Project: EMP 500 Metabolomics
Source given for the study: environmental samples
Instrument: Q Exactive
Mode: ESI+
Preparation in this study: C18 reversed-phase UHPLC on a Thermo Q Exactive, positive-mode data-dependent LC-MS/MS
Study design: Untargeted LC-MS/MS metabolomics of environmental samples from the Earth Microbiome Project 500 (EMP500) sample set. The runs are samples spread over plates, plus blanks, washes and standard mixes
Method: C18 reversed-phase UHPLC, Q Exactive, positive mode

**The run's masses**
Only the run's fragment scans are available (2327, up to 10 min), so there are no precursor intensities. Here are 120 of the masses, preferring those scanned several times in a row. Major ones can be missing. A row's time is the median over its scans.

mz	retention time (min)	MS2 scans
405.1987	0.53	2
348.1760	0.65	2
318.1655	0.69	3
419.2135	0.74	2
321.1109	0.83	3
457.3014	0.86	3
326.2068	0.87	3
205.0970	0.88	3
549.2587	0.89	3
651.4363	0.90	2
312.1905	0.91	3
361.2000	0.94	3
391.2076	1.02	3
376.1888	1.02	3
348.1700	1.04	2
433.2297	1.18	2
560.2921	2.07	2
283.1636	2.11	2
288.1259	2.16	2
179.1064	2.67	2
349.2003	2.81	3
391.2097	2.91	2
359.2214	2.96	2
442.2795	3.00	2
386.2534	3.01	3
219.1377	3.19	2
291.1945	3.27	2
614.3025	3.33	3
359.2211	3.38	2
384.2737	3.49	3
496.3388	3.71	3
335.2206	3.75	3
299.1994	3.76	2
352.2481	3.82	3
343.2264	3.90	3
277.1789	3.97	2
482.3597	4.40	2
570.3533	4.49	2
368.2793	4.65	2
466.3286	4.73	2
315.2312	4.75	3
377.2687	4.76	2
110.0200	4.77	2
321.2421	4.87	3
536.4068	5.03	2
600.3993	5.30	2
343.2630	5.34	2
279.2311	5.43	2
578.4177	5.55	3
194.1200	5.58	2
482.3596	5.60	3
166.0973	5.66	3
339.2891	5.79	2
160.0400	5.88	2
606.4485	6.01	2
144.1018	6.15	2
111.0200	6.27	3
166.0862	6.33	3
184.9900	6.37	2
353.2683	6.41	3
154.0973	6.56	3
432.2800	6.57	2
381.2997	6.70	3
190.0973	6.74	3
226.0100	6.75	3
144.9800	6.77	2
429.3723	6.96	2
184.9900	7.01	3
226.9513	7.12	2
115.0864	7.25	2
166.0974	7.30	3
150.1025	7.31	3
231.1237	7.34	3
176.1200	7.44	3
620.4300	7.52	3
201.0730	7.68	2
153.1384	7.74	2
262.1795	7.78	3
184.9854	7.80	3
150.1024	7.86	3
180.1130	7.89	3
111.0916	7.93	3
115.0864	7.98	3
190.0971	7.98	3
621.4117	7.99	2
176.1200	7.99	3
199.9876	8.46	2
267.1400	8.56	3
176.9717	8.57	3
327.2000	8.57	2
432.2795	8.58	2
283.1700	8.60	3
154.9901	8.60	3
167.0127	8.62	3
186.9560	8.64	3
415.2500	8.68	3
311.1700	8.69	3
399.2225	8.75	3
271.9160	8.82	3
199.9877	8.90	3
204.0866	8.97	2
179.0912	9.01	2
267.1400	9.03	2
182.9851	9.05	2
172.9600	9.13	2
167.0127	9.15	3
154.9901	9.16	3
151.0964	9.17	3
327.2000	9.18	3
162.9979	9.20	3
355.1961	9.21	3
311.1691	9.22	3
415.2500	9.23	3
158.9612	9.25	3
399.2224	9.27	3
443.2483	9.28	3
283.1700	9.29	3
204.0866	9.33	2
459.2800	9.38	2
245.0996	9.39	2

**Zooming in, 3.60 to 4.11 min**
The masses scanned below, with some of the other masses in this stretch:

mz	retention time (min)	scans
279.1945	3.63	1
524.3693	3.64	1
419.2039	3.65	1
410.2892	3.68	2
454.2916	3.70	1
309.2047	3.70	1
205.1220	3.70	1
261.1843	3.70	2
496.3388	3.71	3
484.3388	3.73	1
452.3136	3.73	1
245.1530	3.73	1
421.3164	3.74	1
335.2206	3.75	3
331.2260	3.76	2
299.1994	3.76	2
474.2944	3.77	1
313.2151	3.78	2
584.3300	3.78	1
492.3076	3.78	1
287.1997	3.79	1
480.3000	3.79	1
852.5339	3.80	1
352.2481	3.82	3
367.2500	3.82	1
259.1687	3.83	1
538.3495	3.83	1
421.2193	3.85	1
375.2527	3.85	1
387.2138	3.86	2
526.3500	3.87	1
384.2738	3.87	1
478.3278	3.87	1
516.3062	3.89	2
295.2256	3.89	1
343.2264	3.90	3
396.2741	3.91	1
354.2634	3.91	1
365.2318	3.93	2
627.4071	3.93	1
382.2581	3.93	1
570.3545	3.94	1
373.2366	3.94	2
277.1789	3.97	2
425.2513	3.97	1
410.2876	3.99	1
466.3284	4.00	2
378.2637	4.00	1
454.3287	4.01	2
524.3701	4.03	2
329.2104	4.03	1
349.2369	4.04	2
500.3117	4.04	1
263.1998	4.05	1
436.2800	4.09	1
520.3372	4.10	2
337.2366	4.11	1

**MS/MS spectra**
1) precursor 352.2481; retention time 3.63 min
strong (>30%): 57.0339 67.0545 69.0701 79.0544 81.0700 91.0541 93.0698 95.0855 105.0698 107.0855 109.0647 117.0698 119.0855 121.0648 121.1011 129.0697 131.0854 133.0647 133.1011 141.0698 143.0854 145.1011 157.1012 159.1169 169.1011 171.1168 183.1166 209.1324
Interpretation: C20H34NO4+; most likely C20H30O4 as [M+NH4]+. No structure assigned. (p = 0.89).
Peak formulas, by exact mass:
  57.0339 C3H5O+
  67.0545 C5H7+
  69.0701 C5H9+
  79.0544 C6H7+
  81.0700 C6H9+
  91.0541 C7H7+
  93.0698 C7H9+
  95.0855 C7H11+
  105.0698 C8H9+
  107.0855 C8H11+
  109.0647 C7H9O+
  117.0698 C9H9+
  119.0855 C9H11+
  121.0648 C8H9O+
  121.1011 C9H13+
  129.0697 C10H9+
  131.0854 C10H11+
  133.0647 C9H9O+
  133.1011 C10H13+
  141.0698 C11H9+
  143.0854 C11H11+
  145.1011 C11H13+
  157.1012 C12H13+
  159.1169 C12H15+
  169.1011 C13H13+
  171.1168 C13H15+
  183.1166 C14H15+

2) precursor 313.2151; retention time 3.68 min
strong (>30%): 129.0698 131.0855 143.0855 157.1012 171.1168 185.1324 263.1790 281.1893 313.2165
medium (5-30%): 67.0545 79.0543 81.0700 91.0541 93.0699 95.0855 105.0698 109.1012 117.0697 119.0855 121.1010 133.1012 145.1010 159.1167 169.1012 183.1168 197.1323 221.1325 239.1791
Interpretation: Ion formula C21H29O2+; adduct and structure open. (p = 1.00).
Peak formulas, by exact mass:
  67.0545 C5H7+
  79.0543 C6H7+
  81.0700 C6H9+
  91.0541 C7H7+
  93.0699 C7H9+
  95.0855 C7H11+
  105.0698 C8H9+
  109.1012 C8H13+
  117.0697 C9H9+
  119.0855 C9H11+
  121.1010 C9H13+
  129.0698 C10H9+
  131.0855 C10H11+
  133.1012 C10H13+
  143.0855 C11H11+
  145.1010 C11H13+
  157.1012 C12H13+
  159.1167 C12H15+
  169.1012 C13H13+
  171.1168 C13H15+
  183.1168 C14H15+
  185.1324 C14H17+
  197.1323 C15H17+
  239.1791 C18H23+ loss of C3H6O2
  263.1790 C20H23+
  281.1893 C20H25O+ loss of CH4O
  313.2165 C21H29O2+ (precursor)

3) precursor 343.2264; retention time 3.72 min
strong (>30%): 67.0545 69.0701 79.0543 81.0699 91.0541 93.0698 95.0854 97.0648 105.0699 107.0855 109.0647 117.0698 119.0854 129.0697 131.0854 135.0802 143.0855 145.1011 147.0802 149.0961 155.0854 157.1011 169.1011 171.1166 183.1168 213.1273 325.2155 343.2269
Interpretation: Ion formula C22H31O3+; adduct and structure open. (p = 1.00).
Peak formulas, by exact mass:
  67.0545 C5H7+
  69.0701 C5H9+
  79.0543 C6H7+
  81.0699 C6H9+
  91.0541 C7H7+
  93.0698 C7H9+
  95.0854 C7H11+
  97.0648 C6H9O+
  105.0699 C8H9+
  107.0855 C8H11+
  109.0647 C7H9O+
  117.0698 C9H9+
  119.0854 C9H11+
  129.0697 C10H9+
  131.0854 C10H11+
  135.0802 C9H11O+
  143.0855 C11H11+
  145.1011 C11H13+
  147.0802 C10H11O+
  149.0961 C10H13O+
  155.0854 C12H11+
  157.1011 C12H13+
  169.1011 C13H13+
  171.1166 C13H15+
  183.1168 C14H15+
  213.1273 C15H17O+
  325.2155 C22H29O2+ loss of H2O
  343.2269 C22H31O3+ (precursor)

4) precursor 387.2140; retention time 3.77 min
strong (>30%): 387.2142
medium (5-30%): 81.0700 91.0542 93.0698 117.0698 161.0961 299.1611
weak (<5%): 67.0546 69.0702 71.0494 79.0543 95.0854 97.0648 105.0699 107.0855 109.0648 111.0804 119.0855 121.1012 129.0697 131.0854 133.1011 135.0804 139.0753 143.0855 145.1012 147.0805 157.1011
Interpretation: Tentative composition C21H32NaO5+. (p = 0.69).
Peak formulas, by exact mass:
  67.0546 C5H7+
  69.0702 C5H9+
  71.0494 C4H7O+
  79.0543 C6H7+
  81.0700 C6H9+
  91.0542 C7H7+
  93.0698 C7H9+
  95.0854 C7H11+
  97.0648 C6H9O+
  105.0699 C8H9+
  107.0855 C8H11+
  109.0648 C7H9O+
  111.0804 C7H11O+
  117.0698 C9H9+
  119.0855 C9H11+
  121.1012 C9H13+
  129.0697 C10H9+
  131.0854 C10H11+
  133.1011 C10H13+
  135.0804 C9H11O+
  139.0753 C8H11O2+
  143.0855 C11H11+
  145.1012 C11H13+
  147.0805 C10H11O+
  157.1011 C12H13+
  161.0961 C11H13O+
  299.1611 C17H24NaO3+ loss of C4H8O2
  387.2142 C21H32NaO5+ (precursor)

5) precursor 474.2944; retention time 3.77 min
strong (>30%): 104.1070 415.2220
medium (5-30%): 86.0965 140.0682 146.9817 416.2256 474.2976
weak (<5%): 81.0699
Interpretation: Ion formula C22H46NNaO6P+; adduct and structure open. (p = 0.97). Likely class: Glycerophospholipids.
Peak formulas, by exact mass:
  86.0965 C5H12N+
  104.1070 C5H14NO+
  140.0682 C5H11NNaO2+
  146.9817 C2H5NaO4P+
  415.2220 C19H37NaO6P+ loss of C3H9N
  474.2976 C22H46NNaO6P+ (precursor)

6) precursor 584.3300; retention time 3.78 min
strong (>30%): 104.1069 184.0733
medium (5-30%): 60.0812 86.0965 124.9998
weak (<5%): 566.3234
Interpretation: Tentatively the lipid LPC 22:6;O (C30H50NO8P, [M+H]+). (p = 0.59).
Peak formulas, by exact mass:
  60.0812 C3H10N+
  86.0965 C5H12N+
  104.1069 C5H14NO+
  124.9998 C2H6O4P+
  184.0733 C5H15NO4P+

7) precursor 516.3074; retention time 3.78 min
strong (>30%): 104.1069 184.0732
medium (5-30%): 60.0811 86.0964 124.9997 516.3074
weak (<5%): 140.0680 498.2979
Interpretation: Level 3: LPC 18:4 | C26H46NO7P | [M+H]+. Double-bond position and branching are not determined.
Peak formulas, by exact mass:
  60.0811 C3H10N+
  86.0964 C5H12N+
  104.1069 C5H14NO+
  124.9997 C2H6O4P+
  184.0732 C5H15NO4P+
  498.2979 C26H45NO6P+ loss of H2O
  516.3074 C26H47NO7P+ (precursor)

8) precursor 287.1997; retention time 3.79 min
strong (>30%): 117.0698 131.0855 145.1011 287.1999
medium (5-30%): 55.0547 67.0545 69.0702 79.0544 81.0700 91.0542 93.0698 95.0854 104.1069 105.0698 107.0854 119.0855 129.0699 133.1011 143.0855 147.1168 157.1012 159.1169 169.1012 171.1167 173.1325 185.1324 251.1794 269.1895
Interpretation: Ion formula C19H27O2+; adduct and structure open. (p = 1.00).
Peak formulas, by exact mass:
  55.0547 C4H7+
  67.0545 C5H7+
  69.0702 C5H9+
  79.0544 C6H7+
  81.0700 C6H9+
  91.0542 C7H7+
  93.0698 C7H9+
  95.0854 C7H11+
  105.0698 C8H9+
  107.0854 C8H11+
  117.0698 C9H9+
  119.0855 C9H11+
  129.0699 C10H9+
  131.0855 C10H11+
  133.1011 C10H13+
  143.0855 C11H11+
  145.1011 C11H13+
  147.1168 C11H15+
  157.1012 C12H13+
  159.1169 C12H15+
  169.1012 C13H13+
  171.1167 C13H15+
  173.1325 C13H17+
  185.1324 C14H17+
  251.1794 C19H23+ loss of 2 H2O
  269.1895 C19H25O+ loss of H2O
  287.1999 C19H27O2+ (precursor)

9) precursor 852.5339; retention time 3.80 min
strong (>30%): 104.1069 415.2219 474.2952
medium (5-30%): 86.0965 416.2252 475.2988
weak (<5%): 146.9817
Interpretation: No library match. Formula: undetermined. Low-mass fragments fit 104.1069 C5H14NO+, 86.0965 C5H12N+. Possible markers: 104.1069 (choline).

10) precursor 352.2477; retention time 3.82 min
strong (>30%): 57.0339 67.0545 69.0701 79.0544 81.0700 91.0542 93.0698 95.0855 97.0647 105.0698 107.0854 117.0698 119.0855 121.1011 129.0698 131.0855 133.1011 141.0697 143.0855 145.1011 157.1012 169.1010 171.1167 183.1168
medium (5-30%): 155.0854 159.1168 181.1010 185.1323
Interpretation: C20H34NO4+; most likely C20H30O4 as [M+NH4]+. No structure assigned. (p = 0.97).
Peak formulas, by exact mass:
  57.0339 C3H5O+
  67.0545 C5H7+
  69.0701 C5H9+
  79.0544 C6H7+
  81.0700 C6H9+
  91.0542 C7H7+
  93.0698 C7H9+
  95.0855 C7H11+
  97.0647 C6H9O+
  105.0698 C8H9+
  107.0854 C8H11+
  117.0698 C9H9+
  119.0855 C9H11+
  121.1011 C9H13+
  129.0698 C10H9+
  131.0855 C10H11+
  133.1011 C10H13+
  141.0697 C11H9+
  143.0855 C11H11+
  145.1011 C11H13+
  155.0854 C12H11+
  157.1012 C12H13+
  159.1168 C12H15+
  169.1010 C13H13+
  171.1167 C13H15+
  181.1010 C14H13+
  183.1168 C14H15+
  185.1323 C14H17+

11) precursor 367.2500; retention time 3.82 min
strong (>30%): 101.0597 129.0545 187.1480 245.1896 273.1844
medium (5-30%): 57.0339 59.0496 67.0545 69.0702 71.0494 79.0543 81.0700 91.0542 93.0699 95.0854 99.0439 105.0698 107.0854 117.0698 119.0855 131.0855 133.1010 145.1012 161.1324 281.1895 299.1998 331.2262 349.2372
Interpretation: Ion formula C21H35O5+; adduct and structure open. (p = 1.00).
Peak formulas, by exact mass:
  57.0339 C3H5O+
  59.0496 C3H7O+
  67.0545 C5H7+
  69.0702 C5H9+
  71.0494 C4H7O+
  79.0543 C6H7+
  81.0700 C6H9+
  91.0542 C7H7+
  93.0699 C7H9+
  95.0854 C7H11+
  99.0439 C5H7O2+
  101.0597 C5H9O2+
  105.0698 C8H9+
  107.0854 C8H11+
  117.0698 C9H9+
  119.0855 C9H11+
  129.0545 C6H9O3+
  131.0855 C10H11+
  133.1010 C10H13+
  145.1012 C11H13+
  161.1324 C12H17+
  187.1480 C14H19+
  245.1896 C17H25O+
  273.1844 C18H25O2+
  281.1895 C20H25O+
  299.1998 C20H27O2+
  331.2262 C21H31O3+ loss of 2 H2O
  349.2372 C21H33O4+ loss of H2O

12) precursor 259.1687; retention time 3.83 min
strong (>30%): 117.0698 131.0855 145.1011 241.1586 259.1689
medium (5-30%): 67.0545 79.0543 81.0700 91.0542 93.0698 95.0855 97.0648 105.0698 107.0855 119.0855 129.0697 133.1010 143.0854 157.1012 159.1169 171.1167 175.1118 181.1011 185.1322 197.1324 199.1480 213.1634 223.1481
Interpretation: Ion formula C17H23O2+; adduct and structure open. (p = 1.00).
Peak formulas, by exact mass:
  67.0545 C5H7+
  79.0543 C6H7+
  81.0700 C6H9+
  91.0542 C7H7+
  93.0698 C7H9+
  95.0855 C7H11+
  97.0648 C6H9O+
  105.0698 C8H9+
  107.0855 C8H11+
  117.0698 C9H9+
  119.0855 C9H11+
  129.0697 C10H9+
  131.0855 C10H11+
  133.1010 C10H13+
  143.0854 C11H11+
  145.1011 C11H13+
  157.1012 C12H13+
  159.1169 C12H15+
  171.1167 C13H15+ loss of C4H8O2
  175.1118 C12H15O+ loss of C5H8O
  181.1011 C14H13+
  185.1322 C14H17+ loss of C3H6O2
  197.1324 C15H17+ loss of C2H6O2
  199.1480 C15H19+ loss of C2H4O2
  213.1634 C16H21+ loss of CH2O2
  223.1481 C17H19+ loss of 2 H2O
  241.1586 C17H21O+ loss of H2O
  259.1689 C17H23O2+ (precursor)

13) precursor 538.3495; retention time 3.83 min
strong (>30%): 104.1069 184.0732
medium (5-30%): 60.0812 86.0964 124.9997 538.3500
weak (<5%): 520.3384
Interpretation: [M+H]+ of LPC 18:1;O, C26H52NO8P. (p = 0.91).
Peak formulas, by exact mass:
  60.0812 C3H10N+
  86.0964 C5H12N+
  104.1069 C5H14NO+
  124.9997 C2H6O4P+
  184.0732 C5H15NO4P+
  520.3384 C26H51NO7P+ loss of H2O
  538.3500 C26H53NO8P+ (precursor)

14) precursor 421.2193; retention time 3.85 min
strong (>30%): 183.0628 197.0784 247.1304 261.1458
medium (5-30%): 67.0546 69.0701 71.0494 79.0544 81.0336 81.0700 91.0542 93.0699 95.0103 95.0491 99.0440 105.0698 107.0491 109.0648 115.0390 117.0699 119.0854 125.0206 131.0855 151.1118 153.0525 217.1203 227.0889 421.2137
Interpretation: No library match. Tentative formulas, best first: C21H34NaO7+ 0.22. Low-mass fragments fit 151.1118 C10H15O+, 131.0855 C10H11+, 119.0854 C9H11+, 117.0699 C9H9+, 115.0390 C5H7O3+, 109.0648 C7H9O+, 107.0491 C7H7O+, 105.0698 C8H9+, 99.0440 C5H7O2+, 95.0491 C6H7O+, 93.0699 C7H9+, 91.0542 C7H7+, 81.0700 C6H9+, 81.0336 C5H5O+, 79.0544 C6H7+, 71.0494 C4H7O+, 69.0701 C5H9+, 67.0546 C5H7+.

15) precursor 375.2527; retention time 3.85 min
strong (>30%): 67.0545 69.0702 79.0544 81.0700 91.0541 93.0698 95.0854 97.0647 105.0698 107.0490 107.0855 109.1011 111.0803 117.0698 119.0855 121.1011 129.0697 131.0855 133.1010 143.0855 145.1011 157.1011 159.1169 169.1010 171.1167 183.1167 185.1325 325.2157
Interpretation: C23H35O4+; most likely C23H34O4 as [M+H]+. No structure assigned. (p = 0.94).
Peak formulas, by exact mass:
  67.0545 C5H7+
  69.0702 C5H9+
  79.0544 C6H7+
  81.0700 C6H9+
  91.0541 C7H7+
  93.0698 C7H9+
  95.0854 C7H11+
  97.0647 C6H9O+
  105.0698 C8H9+
  107.0490 C7H7O+
  107.0855 C8H11+
  109.1011 C8H13+
  111.0803 C7H11O+
  117.0698 C9H9+
  119.0855 C9H11+
  121.1011 C9H13+
  129.0697 C10H9+
  131.0855 C10H11+
  133.1010 C10H13+
  143.0855 C11H11+
  145.1011 C11H13+
  157.1011 C12H13+
  159.1169 C12H15+
  169.1010 C13H13+
  171.1167 C13H15+
  183.1167 C14H15+
  185.1325 C14H17+
  325.2157 C22H29O2+

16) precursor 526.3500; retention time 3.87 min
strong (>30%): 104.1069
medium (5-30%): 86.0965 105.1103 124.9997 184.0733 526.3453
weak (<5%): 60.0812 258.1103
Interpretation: Tentatively the lipid LPC 17:0;O (C25H52NO8P, [M+H]+). (p = 0.87).
Peak formulas, by exact mass:
  60.0812 C3H10N+
  86.0965 C5H12N+
  104.1069 C5H14NO+
  124.9997 C2H6O4P+
  184.0733 C5H15NO4P+
  526.3453 C25H53NO8P+ (precursor)

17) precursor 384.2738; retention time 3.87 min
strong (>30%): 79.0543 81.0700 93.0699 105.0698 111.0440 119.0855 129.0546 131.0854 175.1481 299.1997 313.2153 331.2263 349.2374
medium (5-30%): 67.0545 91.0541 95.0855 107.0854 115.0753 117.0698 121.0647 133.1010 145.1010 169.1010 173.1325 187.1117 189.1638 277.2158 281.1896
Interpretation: C21H38NO5+; most likely C21H34O5 as [M+NH4]+. No structure assigned. (p = 0.99).
Ranked candidates for C21H34O5 [M+NH4]+:
  CCCCCC(O)C=CC1C(O)CC2OC(=CCCCC(=O)OC)CC21 21%
  Prostaglandin E2 methyl ester, CCCCCC(O)C=CC1C(O)CC(=O)C1CC=CCCCC(=O)OC 3%
  not listed 76%
Peak formulas, by exact mass:
  67.0545 C5H7+
  79.0543 C6H7+
  81.0700 C6H9+
  91.0541 C7H7+
  93.0699 C7H9+
  95.0855 C7H11+
  105.0698 C8H9+
  107.0854 C8H11+
  111.0440 C6H7O2+
  115.0753 C6H11O2+
  117.0698 C9H9+
  119.0855 C9H11+
  121.0647 C8H9O+
  129.0546 C6H9O3+
  131.0854 C10H11+
  133.1010 C10H13+
  145.1010 C11H13+
  169.1010 C13H13+
  173.1325 C13H17+
  175.1481 C13H19+
  187.1117 C13H15O+
  189.1638 C14H21+
  277.2158 C18H29O2+
  281.1896 C20H25O+
  299.1997 C20H27O2+
  313.2153 C21H29O2+
  331.2263 C21H31O3+ loss of 2 H2O + NH3
  349.2374 C21H33O4+ loss of H2O + NH3

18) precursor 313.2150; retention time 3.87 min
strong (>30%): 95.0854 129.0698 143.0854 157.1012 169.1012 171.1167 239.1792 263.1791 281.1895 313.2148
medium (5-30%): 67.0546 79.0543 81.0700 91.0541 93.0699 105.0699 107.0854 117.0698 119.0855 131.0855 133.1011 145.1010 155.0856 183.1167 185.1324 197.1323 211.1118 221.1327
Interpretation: Ion formula C21H29O2+; adduct and structure open. (p = 1.00).
Peak formulas, by exact mass:
  67.0546 C5H7+
  79.0543 C6H7+
  81.0700 C6H9+
  91.0541 C7H7+
  93.0699 C7H9+
  95.0854 C7H11+
  105.0699 C8H9+
  107.0854 C8H11+
  117.0698 C9H9+
  119.0855 C9H11+
  129.0698 C10H9+
  131.0855 C10H11+
  133.1011 C10H13+
  143.0854 C11H11+
  145.1010 C11H13+
  155.0856 C12H11+
  157.1012 C12H13+
  169.1012 C13H13+
  171.1167 C13H15+
  183.1167 C14H15+
  185.1324 C14H17+
  197.1323 C15H17+
  211.1118 C15H15O+
  239.1792 C18H23+ loss of C3H6O2
  263.1791 C20H23+
  281.1895 C20H25O+ loss of CH4O
  313.2148 C21H29O2+ (precursor)

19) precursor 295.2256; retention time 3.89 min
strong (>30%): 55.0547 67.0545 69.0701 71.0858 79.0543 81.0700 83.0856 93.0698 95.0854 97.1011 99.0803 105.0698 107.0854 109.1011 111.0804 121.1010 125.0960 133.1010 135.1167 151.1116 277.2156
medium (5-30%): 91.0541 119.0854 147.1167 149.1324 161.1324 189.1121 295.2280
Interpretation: Ion formula C18H31O3+; adduct and structure open. (p = 1.00).
Peak formulas, by exact mass:
  55.0547 C4H7+
  67.0545 C5H7+
  69.0701 C5H9+
  71.0858 C5H11+
  79.0543 C6H7+
  81.0700 C6H9+
  83.0856 C6H11+
  91.0541 C7H7+
  93.0698 C7H9+
  95.0854 C7H11+
  97.1011 C7H13+
  99.0803 C6H11O+
  105.0698 C8H9+
  107.0854 C8H11+
  109.1011 C8H13+
  111.0804 C7H11O+
  119.0854 C9H11+
  121.1010 C9H13+
  125.0960 C8H13O+
  133.1010 C10H13+
  135.1167 C10H15+
  147.1167 C11H15+
  149.1324 C11H17+
  151.1116 C10H15O+
  161.1324 C12H17+
  277.2156 C18H29O2+ loss of H2O
  295.2280 C18H31O3+ (precursor)

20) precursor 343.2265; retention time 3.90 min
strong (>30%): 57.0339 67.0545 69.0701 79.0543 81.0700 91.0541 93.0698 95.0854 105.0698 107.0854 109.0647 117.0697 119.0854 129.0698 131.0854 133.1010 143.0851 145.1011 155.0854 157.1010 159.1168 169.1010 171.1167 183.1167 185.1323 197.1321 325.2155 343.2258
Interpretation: Ion formula C22H31O3+; adduct and structure open. (p = 1.00).
Peak formulas, by exact mass:
  57.0339 C3H5O+
  67.0545 C5H7+
  69.0701 C5H9+
  79.0543 C6H7+
  81.0700 C6H9+
  91.0541 C7H7+
  93.0698 C7H9+
  95.0854 C7H11+
  105.0698 C8H9+
  107.0854 C8H11+
  109.0647 C7H9O+
  117.0697 C9H9+
  119.0854 C9H11+
  129.0698 C10H9+
  131.0854 C10H11+
  133.1010 C10H13+
  143.0851 C11H11+
  145.1011 C11H13+
  155.0854 C12H11+
  157.1010 C12H13+
  159.1168 C12H15+
  169.1010 C13H13+
  171.1167 C13H15+
  183.1167 C14H15+
  185.1323 C14H17+
  197.1321 C15H17+
  325.2155 C22H29O2+ loss of H2O
  343.2258 C22H31O3+ (precursor)

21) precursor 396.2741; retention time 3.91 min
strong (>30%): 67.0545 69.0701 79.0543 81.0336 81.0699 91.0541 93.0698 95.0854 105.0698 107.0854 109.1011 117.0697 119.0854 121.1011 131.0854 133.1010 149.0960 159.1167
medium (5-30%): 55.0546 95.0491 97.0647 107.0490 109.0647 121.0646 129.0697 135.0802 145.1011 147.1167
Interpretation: Ion formula C22H38NO5+; adduct and structure open. (p = 1.00).
Peak formulas, by exact mass:
  55.0546 C4H7+
  67.0545 C5H7+
  69.0701 C5H9+
  79.0543 C6H7+
  81.0336 C5H5O+
  81.0699 C6H9+
  91.0541 C7H7+
  93.0698 C7H9+
  95.0491 C6H7O+
  95.0854 C7H11+
  97.0647 C6H9O+
  105.0698 C8H9+
  107.0490 C7H7O+
  107.0854 C8H11+
  109.0647 C7H9O+
  109.1011 C8H13+
  117.0697 C9H9+
  119.0854 C9H11+
  121.0646 C8H9O+
  121.1011 C9H13+
  129.0697 C10H9+
  131.0854 C10H11+
  133.1010 C10H13+
  135.0802 C9H11O+
  145.1011 C11H13+
  147.1167 C11H15+
  149.0960 C10H13O+
  159.1167 C12H15+

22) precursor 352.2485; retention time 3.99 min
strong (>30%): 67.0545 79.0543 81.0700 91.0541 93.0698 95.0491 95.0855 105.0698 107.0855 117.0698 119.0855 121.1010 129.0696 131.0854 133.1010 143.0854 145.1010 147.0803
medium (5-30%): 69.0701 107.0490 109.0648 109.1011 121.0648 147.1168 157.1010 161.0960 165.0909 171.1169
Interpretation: C20H34NO4+; most likely C20H30O4 as [M+NH4]+. No structure assigned. (p = 0.98).
Peak formulas, by exact mass:
  67.0545 C5H7+
  69.0701 C5H9+
  79.0543 C6H7+
  81.0700 C6H9+
  91.0541 C7H7+
  93.0698 C7H9+
  95.0491 C6H7O+
  95.0855 C7H11+
  105.0698 C8H9+
  107.0490 C7H7O+
  107.0855 C8H11+
  109.0648 C7H9O+
  109.1011 C8H13+
  117.0698 C9H9+
  119.0855 C9H11+
  121.0648 C8H9O+
  121.1010 C9H13+
  129.0696 C10H9+
  131.0854 C10H11+
  133.1010 C10H13+
  143.0854 C11H11+
  145.1010 C11H13+
  147.0803 C10H11O+
  147.1168 C11H15+
  157.1010 C12H13+
  161.0960 C11H13O+
  165.0909 C10H13O2+
  171.1169 C13H15+

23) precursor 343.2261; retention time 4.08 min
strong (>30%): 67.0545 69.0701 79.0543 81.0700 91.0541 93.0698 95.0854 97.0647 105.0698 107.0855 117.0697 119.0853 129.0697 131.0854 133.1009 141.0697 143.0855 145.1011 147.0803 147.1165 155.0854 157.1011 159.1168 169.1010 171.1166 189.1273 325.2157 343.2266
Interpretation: Ion formula C22H31O3+; adduct and structure open. (p = 1.00).
Peak formulas, by exact mass:
  67.0545 C5H7+
  69.0701 C5H9+
  79.0543 C6H7+
  81.0700 C6H9+
  91.0541 C7H7+
  93.0698 C7H9+
  95.0854 C7H11+
  97.0647 C6H9O+
  105.0698 C8H9+
  107.0855 C8H11+
  117.0697 C9H9+
  119.0853 C9H11+
  129.0697 C10H9+
  131.0854 C10H11+
  133.1009 C10H13+
  141.0697 C11H9+
  143.0855 C11H11+
  145.1011 C11H13+
  147.0803 C10H11O+
  147.1165 C11H15+
  155.0854 C12H11+
  157.1011 C12H13+
  159.1168 C12H15+
  169.1010 C13H13+
  171.1166 C13H15+
  189.1273 C13H17O+
  325.2157 C22H29O2+ loss of H2O
  343.2266 C22H31O3+ (precursor)

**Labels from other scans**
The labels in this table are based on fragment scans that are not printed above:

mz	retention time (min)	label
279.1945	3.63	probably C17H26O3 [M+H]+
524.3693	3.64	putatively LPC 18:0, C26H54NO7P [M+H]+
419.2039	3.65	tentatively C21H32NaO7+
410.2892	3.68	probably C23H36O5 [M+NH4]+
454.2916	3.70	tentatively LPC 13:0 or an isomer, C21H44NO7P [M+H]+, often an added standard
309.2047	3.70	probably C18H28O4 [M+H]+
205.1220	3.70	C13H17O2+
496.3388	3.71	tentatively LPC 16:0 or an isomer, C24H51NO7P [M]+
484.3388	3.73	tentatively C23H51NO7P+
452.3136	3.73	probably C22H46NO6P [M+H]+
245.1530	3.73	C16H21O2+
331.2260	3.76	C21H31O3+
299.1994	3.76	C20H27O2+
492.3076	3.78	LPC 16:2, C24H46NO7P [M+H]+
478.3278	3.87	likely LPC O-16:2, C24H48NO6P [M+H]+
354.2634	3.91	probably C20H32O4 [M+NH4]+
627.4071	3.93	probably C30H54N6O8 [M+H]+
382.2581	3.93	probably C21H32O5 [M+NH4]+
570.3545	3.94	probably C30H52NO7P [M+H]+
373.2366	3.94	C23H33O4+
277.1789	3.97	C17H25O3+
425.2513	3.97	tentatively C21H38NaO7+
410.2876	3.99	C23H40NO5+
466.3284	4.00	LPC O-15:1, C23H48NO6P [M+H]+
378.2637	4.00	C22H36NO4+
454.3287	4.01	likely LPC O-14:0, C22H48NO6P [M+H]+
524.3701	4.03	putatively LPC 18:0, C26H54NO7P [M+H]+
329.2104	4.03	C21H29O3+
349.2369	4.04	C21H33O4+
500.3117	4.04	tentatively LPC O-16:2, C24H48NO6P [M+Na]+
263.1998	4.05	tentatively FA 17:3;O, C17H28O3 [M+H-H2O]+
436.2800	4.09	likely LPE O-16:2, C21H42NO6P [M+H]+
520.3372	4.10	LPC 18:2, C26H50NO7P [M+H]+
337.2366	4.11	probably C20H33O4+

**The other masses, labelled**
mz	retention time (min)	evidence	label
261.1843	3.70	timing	probably [M+H-H2O]+ of the molecule that gives 279.1945 (C17H26O3)
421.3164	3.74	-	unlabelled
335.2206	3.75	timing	probably [M+H]+ of the molecule that gives 352.2481 (C20H30O4)
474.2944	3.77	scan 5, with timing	probably [M+Na]+ of the molecule that gives 452.3136 (C22H46NO6P)
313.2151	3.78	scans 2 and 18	C21H29O2+
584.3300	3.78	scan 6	tentatively LPC 22:6;O, C30H50NO8P [M+H]+
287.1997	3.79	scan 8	C19H27O2+
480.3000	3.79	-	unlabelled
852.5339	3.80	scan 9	unlabelled
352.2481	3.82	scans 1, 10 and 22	probably C20H30O4 [M+NH4]+
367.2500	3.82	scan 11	C21H35O5+
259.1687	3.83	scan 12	C17H23O2+
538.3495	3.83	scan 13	LPC 18:1;O, C26H52NO8P [M+H]+
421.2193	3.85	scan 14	unlabelled
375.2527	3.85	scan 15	probably C23H34O4 [M+H]+
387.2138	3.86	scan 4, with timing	probably [M+Na]+ of the molecule that gives 382.2581 (C21H32O5)
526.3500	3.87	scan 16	tentatively LPC 17:0;O, C25H52NO8P [M+H]+
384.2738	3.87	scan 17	probably C21H34O5 [M+NH4]+
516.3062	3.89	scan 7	LPC 18:4, C26H46NO7P [M+H]+
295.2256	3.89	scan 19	C18H31O3+
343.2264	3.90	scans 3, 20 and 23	C22H31O3+
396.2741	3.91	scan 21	C22H38NO5+
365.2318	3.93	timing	probably [M+H]+ of the molecule that gives 382.2581 (C21H32O5)

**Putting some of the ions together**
- At 3.63 min, 2 masses probably come from one molecule, C17H26O3: 279.1945 [M+H]+ and 261.1843 [M+H-H2O]+.
- At 3.73 min, 2 masses probably come from one molecule, C22H46NO6P: 452.3136 [M+H]+ and 474.2944 [M+Na]+.
- At 3.82 min, 2 masses probably come from one molecule, C20H30O4: 352.2481 [M+NH4]+ and 335.2206 [M+H]+.
- At 3.93 min, 3 masses probably come from one molecule, C21H32O5: 382.2581 [M+NH4]+, 365.2318 [M+H]+ and 387.2138 [M+Na]+.